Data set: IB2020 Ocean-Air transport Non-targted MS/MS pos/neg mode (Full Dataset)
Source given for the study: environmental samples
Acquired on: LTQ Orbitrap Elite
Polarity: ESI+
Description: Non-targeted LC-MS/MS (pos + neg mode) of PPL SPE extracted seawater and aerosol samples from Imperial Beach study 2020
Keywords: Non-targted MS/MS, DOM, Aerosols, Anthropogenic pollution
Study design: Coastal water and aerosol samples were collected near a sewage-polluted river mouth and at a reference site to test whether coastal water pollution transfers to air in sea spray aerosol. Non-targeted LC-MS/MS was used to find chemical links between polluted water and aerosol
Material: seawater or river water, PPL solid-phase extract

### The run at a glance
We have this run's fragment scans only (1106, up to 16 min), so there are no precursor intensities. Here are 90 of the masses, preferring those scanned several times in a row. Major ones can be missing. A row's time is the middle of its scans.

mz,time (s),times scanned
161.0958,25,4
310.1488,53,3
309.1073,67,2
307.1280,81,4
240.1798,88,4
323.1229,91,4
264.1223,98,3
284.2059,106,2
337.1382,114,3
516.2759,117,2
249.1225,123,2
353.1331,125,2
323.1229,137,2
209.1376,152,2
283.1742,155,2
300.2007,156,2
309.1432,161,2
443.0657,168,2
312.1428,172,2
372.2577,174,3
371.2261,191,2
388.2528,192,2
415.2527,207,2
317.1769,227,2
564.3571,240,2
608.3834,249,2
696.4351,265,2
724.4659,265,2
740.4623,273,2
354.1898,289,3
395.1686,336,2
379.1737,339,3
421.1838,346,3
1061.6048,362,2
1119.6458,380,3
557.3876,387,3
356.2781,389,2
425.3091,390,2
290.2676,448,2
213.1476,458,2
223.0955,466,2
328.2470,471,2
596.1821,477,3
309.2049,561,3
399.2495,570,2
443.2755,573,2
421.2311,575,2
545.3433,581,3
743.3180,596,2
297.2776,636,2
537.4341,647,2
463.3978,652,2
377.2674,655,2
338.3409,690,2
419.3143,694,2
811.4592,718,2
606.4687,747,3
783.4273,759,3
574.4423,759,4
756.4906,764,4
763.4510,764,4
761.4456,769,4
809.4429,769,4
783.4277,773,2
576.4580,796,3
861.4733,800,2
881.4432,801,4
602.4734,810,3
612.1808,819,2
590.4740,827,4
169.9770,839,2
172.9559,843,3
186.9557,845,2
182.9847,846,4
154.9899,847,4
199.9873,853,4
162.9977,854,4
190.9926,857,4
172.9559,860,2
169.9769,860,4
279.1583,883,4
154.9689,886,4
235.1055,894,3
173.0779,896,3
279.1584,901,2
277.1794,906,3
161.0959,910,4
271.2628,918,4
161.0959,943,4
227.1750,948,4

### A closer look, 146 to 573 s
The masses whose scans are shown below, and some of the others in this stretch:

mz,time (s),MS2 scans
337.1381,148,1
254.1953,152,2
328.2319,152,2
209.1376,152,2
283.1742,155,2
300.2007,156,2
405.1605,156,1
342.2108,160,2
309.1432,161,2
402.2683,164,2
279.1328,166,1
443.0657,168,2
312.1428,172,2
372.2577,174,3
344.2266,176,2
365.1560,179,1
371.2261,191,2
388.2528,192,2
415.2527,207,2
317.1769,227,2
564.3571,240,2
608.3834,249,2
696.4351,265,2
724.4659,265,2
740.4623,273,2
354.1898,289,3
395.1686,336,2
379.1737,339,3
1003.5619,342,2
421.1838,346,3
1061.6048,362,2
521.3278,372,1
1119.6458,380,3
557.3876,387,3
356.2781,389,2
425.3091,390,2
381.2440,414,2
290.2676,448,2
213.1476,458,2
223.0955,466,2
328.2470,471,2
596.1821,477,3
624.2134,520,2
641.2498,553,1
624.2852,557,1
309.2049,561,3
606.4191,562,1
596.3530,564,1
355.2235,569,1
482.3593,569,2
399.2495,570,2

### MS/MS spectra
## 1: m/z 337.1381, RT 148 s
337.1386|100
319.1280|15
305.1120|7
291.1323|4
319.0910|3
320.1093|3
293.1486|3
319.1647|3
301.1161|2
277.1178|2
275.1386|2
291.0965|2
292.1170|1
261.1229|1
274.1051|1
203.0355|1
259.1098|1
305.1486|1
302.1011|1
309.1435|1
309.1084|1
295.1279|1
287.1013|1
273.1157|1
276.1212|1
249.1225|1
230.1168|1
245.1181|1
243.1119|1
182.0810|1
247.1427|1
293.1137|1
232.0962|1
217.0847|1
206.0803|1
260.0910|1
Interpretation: Best ion formula, uncertain: C16H21N2O6+.

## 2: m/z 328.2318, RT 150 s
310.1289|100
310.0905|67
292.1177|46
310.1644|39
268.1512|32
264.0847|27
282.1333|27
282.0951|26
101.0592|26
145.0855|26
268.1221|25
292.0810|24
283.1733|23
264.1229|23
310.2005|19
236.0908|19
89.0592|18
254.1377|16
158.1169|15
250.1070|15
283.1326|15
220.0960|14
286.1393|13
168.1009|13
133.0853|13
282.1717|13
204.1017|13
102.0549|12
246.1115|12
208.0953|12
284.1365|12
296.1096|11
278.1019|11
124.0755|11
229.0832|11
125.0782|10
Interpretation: Best ion formula, uncertain: C14H34NO7+. This scan alone may not settle the call.

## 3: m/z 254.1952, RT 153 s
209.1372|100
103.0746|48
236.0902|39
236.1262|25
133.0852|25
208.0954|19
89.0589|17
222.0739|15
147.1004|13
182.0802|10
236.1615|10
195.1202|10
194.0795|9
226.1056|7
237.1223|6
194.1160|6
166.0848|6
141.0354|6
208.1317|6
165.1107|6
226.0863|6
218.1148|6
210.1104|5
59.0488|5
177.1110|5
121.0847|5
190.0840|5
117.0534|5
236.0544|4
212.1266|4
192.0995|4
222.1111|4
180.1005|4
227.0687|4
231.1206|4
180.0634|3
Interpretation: Ion C11H28NO5+, likely [M+NH4]+ of C11H24O5; structure open. Class: Organooxygen compounds.
Candidates for C11H24O5 [M+NH4]+, with the chance of each: 1-[2-[2-(2-ethoxyethoxy)ethoxy]ethoxy]-2-methoxyethane, CCOCCOCCOCCOCCOC: 15%; none of these: 85%
Peak assignments: m/z 209.1372 C9H21O5+ loss of C2H7N; m/z 177.1110 C8H17O4+; m/z 165.1107 C7H17O4+ loss of C4H11NO; m/z 133.0852 C6H13O3+; m/z 121.0847 C5H13O3+ loss of C6H15NO2; m/z 117.0534 C5H9O3+; m/z 103.0746 C5H11O2+; m/z 89.0589 C4H9O2+; m/z 59.0488 C3H7O+

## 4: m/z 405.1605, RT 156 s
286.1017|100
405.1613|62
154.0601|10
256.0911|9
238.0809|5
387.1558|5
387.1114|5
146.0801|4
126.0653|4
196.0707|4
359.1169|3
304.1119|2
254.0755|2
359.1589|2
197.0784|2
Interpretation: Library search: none. Candidate ion formulas, none certain: C15H25N4O9+ 0.45. Low-mass fragments fit 154.0601 C6H8N3O2+.

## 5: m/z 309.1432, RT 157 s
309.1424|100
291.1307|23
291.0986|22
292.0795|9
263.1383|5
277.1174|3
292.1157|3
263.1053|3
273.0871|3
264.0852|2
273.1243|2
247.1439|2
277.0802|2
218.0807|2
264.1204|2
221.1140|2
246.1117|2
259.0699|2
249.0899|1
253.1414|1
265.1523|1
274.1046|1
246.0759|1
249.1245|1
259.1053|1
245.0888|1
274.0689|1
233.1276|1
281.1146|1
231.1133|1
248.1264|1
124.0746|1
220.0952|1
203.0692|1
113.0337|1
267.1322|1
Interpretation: The ion is C15H21N2O5+.

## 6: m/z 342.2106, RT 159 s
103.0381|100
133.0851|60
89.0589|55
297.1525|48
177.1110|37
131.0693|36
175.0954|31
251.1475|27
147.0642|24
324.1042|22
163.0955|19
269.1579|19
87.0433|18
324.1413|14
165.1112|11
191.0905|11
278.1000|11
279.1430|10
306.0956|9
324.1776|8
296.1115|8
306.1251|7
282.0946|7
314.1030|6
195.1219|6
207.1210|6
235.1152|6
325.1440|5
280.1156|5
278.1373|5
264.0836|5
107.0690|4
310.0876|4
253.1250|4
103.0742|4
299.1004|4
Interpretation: [M+NH4]+ of C14H28O8; a weak lead is CCOC(=O)COCCOCCOCCOCCOCCO or something close to it.
Candidates for C14H28O8 [M+NH4]+, with the chance of each: CCOC(=O)COCCOCCOCCOCCOCCO: 42%; none of these: 58%
Peak assignments: m/z 297.1525 C12H25O8+ loss of C2H7N; m/z 279.1430 C12H23O7+; m/z 269.1579 C11H25O7+ loss of C3H7NO; m/z 251.1475 C11H23O6+ loss of C3H9NO2; m/z 207.1210 C9H19O5+ loss of C5H13NO3; m/z 195.1219 C8H19O5+ loss of C6H13NO3; m/z 177.1110 C8H17O4+ loss of C6H15NO4; m/z 175.0954 C8H15O4+; m/z 165.1112 C7H17O4+ loss of C7H15NO4; m/z 163.0955 C7H15O4+ loss of C7H17NO4; m/z 147.0642 C6H11O4+; m/z 133.0851 C6H13O3+; m/z 131.0693 C6H11O3+; m/z 107.0690 C4H11O3+; m/z 103.0742 C5H11O2+; m/z 103.0381 C4H7O3+; m/z 89.0589 C4H9O2+; m/z 87.0433 C4H7O2+

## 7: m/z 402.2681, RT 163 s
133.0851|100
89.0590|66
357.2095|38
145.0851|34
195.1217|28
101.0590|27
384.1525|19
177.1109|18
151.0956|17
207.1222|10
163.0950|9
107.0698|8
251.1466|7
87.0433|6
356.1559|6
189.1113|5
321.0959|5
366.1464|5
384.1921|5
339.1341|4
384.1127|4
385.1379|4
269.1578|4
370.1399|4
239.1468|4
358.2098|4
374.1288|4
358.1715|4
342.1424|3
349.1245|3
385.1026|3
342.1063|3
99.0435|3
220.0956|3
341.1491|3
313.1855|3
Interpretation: Ion C17H40NO9+, likely [M+NH4]+ of C17H36O9; structure open.
Peak assignments: m/z 357.2095 C15H33O9+ loss of C2H7N; m/z 207.1222 C9H19O5+; m/z 195.1217 C8H19O5+; m/z 189.1113 C9H17O4+; m/z 177.1109 C8H17O4+; m/z 163.0950 C7H15O4+; m/z 151.0956 C6H15O4+; m/z 145.0851 C7H13O3+; m/z 133.0851 C6H13O3+; m/z 107.0698 C4H11O3+; m/z 101.0590 C5H9O2+; m/z 89.0590 C4H9O2+; m/z 87.0433 C4H7O2+

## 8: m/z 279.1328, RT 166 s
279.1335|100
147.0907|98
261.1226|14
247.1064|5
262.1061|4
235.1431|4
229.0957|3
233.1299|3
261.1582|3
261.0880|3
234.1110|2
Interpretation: Likely alpha-ribazole, Cc1cc2ncn(C3OC(CO)C(O)C3O)c2cc1C (C14H18N2O4, [M+H]+). Class: Nucleoside and nucleotide analogues.
Candidates for C14H18N2O4 [M+H]+, with the chance of each: alpha-ribazole, Cc1cc2ncn(C3OC(CO)C(O)C3O)c2cc1C: 81%; none of these: 19%
Peak assignments: m/z 279.1335 C14H19N2O4+ (precursor); m/z 262.1061 C14H16NO4+ loss of NH3; m/z 261.1226 C14H17N2O3+ loss of H2O; m/z 247.1064 C13H15N2O3+ loss of CH4O; m/z 147.0907 C9H11N2+ loss of C5H8O4

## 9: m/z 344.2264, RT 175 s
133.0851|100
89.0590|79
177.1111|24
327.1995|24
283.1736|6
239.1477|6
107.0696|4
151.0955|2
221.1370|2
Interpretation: C14H30O8, seen as [M+NH4]+; assigned to heptaethylene glycol, OCCOCCOCCOCCOCCOCCOCCO. Class: Organooxygen compounds.
Candidates for C14H30O8 [M+NH4]+, with the chance of each: heptaethylene glycol, OCCOCCOCCOCCOCCOCCOCCO: 96%; none of these: 4%
Peak assignments: m/z 327.1995 C14H31O8+ loss of NH3; m/z 283.1736 C12H27O7+ loss of C2H7NO; m/z 239.1477 C10H23O6+ loss of C4H11NO2; m/z 177.1111 C8H17O4+; m/z 133.0851 C6H13O3+; m/z 89.0590 C4H9O2+

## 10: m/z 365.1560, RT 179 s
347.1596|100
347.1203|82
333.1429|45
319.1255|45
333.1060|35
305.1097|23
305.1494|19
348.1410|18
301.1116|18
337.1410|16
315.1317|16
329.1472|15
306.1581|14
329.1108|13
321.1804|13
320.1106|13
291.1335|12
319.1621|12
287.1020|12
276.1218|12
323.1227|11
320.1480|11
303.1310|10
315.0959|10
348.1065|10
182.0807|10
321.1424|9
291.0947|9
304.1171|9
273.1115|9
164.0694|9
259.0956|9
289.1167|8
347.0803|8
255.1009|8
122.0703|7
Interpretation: Appears at about the same time as scan 9, and together they fit one molecule, C14H30O8, as [M+NH4]+ there and [M+K]+ here. Without that clue: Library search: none. No confident formula. Low-mass fragments fit 122.0703 C6H8N3+.

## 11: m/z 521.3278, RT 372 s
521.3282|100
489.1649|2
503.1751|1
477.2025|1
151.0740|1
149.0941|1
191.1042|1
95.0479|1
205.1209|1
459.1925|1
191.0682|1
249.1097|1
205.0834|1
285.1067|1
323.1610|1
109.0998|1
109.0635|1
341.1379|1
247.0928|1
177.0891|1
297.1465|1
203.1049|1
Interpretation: The ion is C24H50NaO10+. This ion alone may not settle the call.

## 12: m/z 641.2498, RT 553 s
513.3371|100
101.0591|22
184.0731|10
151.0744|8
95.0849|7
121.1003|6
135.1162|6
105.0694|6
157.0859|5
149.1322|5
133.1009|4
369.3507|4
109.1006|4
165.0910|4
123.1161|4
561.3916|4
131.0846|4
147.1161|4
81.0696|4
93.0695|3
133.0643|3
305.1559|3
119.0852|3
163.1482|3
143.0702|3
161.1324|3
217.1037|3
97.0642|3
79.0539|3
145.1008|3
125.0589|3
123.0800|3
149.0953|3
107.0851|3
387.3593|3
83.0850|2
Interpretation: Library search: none. No confident formula. Low-mass fragments fit 151.0744 C9H11O2+, 135.1162 C10H15+, 121.1003 C9H13+, 105.0694 C8H9+, 101.0591 C5H9O2+, 95.0849 C7H11+.

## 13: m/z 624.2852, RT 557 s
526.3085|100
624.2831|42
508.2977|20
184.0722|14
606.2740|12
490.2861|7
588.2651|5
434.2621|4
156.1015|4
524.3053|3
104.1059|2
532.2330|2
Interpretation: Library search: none. No confident formula. Losses from the precursor: H2O to 606.2740, H3PO4 to 526.3085.

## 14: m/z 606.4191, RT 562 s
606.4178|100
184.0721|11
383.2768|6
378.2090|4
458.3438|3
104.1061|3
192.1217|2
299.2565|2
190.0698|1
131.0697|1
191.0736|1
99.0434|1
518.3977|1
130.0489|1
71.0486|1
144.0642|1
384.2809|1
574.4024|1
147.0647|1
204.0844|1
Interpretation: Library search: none. No confident formula. Low-mass fragments fit 147.0647 C6H11O4+, 144.0642 C6H10NO3+, 131.0697 C6H11O3+, 130.0489 C5H8NO3+, 104.1061 C5H14NO+, 99.0434 C5H7O2+, 71.0486 C4H7O+. Commonly read as 104.1061 (choline), though other structures fit.

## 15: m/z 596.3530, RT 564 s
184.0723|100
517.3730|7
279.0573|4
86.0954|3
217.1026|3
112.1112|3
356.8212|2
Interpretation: Best ion formula, uncertain: C28H55NO10P+. Class: Glycerophospholipids.
Peak assignments: m/z 184.0723 C5H15NO4P+

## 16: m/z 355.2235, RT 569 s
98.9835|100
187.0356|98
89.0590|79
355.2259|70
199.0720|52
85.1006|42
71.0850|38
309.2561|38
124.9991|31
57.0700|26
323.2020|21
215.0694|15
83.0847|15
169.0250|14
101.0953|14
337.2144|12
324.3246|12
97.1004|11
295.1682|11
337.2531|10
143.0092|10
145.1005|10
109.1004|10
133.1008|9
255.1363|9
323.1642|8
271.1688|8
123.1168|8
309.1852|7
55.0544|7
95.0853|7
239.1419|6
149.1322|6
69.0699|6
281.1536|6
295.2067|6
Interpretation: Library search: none. Candidate ion formulas, none certain: C16H36O6P+ 0.56; C21H32NaO3+ 0.29. The first would be C16H35O6P as [M+H]+. If C16H36O6P+: assigned ions: 199.0720 C6H16O5P+, 187.0356 C4H12O6P+, 169.0250 C4H10O5P+, 149.1322 C11H17+, 145.1005 C11H13+, 143.0092 C2H8O5P+, 133.1008 C10H13+, 124.9991 C2H6O4P+, 123.1168 C9H15+, 109.1004 C8H13+, 101.0953 C6H13O+, 98.9835 H4O4P+, 97.1004 C7H13+, 95.0853 C7H11+, 89.0590 C4H9O2+, 85.1006 C6H13+, 83.0847 C6H11+, 71.0850 C5H11+, 69.0699 C5H9+, 57.0700 C4H9+, 55.0544 C4H7+.

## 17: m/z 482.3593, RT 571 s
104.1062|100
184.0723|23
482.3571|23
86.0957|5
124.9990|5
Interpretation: Likely the lipid LPC O-16:0 (C24H52NO6P, [M+H]+).
Peak assignments: m/z 482.3571 C24H53NO6P+ (precursor); m/z 184.0723 C5H15NO4P+; m/z 124.9990 C2H6O4P+; m/z 104.1062 C5H14NO+; m/z 86.0957 C5H12N+

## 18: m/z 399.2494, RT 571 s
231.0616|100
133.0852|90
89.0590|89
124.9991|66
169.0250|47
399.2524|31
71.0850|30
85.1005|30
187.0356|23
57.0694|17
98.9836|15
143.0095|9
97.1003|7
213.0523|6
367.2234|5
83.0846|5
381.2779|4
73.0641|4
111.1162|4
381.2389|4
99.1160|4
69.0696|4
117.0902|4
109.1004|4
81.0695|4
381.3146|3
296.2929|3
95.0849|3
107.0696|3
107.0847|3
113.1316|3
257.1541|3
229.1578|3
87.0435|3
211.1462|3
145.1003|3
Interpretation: [M+H]+ of C18H39O7P; a weak lead is 2-[2-(2-dodecoxyethoxy)ethoxy]ethyl dihydrogen phosphate, CCCCCCCCCCCCOCCOCCOCCOP(=O)(O)O or something close to it. Class: Organic phosphoric acids and derivatives.
Candidates for C18H39O7P [M+H]+, with the chance of each: 2-[2-(2-dodecoxyethoxy)ethoxy]ethyl dihydrogen phosphate, CCCCCCCCCCCCOCCOCCOCCOP(=O)(O)O: 39%; none of these: 61%
Peak assignments: m/z 399.2524 C18H40O7P+ (precursor); m/z 231.0616 C6H16O7P+ loss of C12H24; m/z 187.0356 C4H12O6P+; m/z 169.0250 C4H10O5P+; m/z 143.0095 C2H8O5P+; m/z 133.0852 C6H13O3+; m/z 124.9991 C2H6O4P+; m/z 111.1162 C8H15+; m/z 99.1160 C7H15+; m/z 98.9836 H4O4P+; m/z 97.1003 C7H13+; m/z 89.0590 C4H9O2+; m/z 85.1005 C6H13+; m/z 83.0846 C6H11+; m/z 73.0641 C4H9O+; m/z 71.0850 C5H11+; m/z 57.0694 C4H9+

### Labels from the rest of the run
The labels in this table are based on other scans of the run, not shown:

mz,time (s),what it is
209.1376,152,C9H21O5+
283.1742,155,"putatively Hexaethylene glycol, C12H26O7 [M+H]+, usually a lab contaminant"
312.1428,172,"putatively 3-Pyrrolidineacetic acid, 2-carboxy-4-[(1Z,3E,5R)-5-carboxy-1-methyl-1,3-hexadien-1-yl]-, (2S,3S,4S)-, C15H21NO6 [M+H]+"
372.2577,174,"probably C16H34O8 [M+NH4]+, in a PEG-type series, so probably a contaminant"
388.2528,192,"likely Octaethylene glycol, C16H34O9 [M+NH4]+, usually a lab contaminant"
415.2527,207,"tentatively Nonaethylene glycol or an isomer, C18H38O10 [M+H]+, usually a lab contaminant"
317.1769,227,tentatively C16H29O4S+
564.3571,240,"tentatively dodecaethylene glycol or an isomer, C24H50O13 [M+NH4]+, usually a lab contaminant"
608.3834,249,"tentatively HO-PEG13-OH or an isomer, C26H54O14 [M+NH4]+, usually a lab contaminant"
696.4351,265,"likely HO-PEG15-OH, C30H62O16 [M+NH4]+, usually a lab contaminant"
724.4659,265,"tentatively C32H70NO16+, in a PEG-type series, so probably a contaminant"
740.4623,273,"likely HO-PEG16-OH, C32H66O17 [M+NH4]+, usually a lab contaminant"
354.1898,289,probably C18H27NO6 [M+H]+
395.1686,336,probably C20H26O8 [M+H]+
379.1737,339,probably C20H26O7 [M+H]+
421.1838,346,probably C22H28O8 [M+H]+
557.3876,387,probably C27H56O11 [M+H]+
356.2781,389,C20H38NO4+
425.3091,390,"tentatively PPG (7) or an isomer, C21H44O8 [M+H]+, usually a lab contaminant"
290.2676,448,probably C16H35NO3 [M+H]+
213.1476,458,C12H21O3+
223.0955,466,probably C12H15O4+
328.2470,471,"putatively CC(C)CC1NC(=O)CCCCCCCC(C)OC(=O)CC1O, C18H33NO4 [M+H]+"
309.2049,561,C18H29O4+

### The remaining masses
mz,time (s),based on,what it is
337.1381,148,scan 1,tentatively C16H21N2O6+
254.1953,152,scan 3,probably C11H24O5 [M+NH4]+
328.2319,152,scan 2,"tentatively C14H34NO7+, in a PEG-type series, so probably a contaminant"
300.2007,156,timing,"probably [M+NH4]+ of the molecule that gives 283.1742 (putatively Hexaethylene glycol), usually a lab contaminant"
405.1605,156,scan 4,no label
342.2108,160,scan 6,"tentatively CCOC(=O)COCCOCCOCCOCCOCCO or an isomer, C14H28O8 [M+NH4]+, usually a lab contaminant"
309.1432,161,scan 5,probably C15H21N2O5+
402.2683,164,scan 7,probably C17H36O9 [M+NH4]+
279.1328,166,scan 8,"likely alpha-ribazole, C14H18N2O4 [M+H]+"
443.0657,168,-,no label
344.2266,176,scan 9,"heptaethylene glycol, C14H30O8 [M+NH4]+, usually a lab contaminant"
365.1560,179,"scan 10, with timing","probably [M+K]+ of the molecule that gives 344.2266 (heptaethylene glycol), usually a lab contaminant"
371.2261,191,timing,"probably [M+H]+ of the molecule that gives 388.2528 (likely Octaethylene glycol), usually a lab contaminant"
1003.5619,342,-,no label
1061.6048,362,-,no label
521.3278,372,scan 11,probably C24H50NaO10+
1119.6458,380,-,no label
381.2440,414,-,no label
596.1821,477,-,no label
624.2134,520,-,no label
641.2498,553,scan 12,no label
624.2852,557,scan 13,no label
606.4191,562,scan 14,no label
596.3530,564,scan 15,tentatively C28H55NO10P+
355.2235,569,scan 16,no label
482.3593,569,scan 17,"likely LPC O-16:0, C24H52NO6P [M+H]+"
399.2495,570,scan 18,"tentatively 2-[2-(2-dodecoxyethoxy)ethoxy]ethyl dihydrogen phosphate or an isomer, C18H39O7P [M+H]+, usually a lab contaminant"

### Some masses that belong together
- At 155 s, 2 masses probably come from one molecule, putatively Hexaethylene glycol (C12H26O7), usually a lab contaminant: 283.1742 [M+H]+ and 300.2007 [M+NH4]+.
- At 176 s, 2 masses probably come from one molecule, heptaethylene glycol (C14H30O8), usually a lab contaminant: 344.2266 [M+NH4]+ and 365.1560 [M+K]+.
- At 192 s, 2 masses probably come from one molecule, likely Octaethylene glycol (C16H34O9), usually a lab contaminant: 388.2528 [M+NH4]+ and 371.2261 [M+H]+.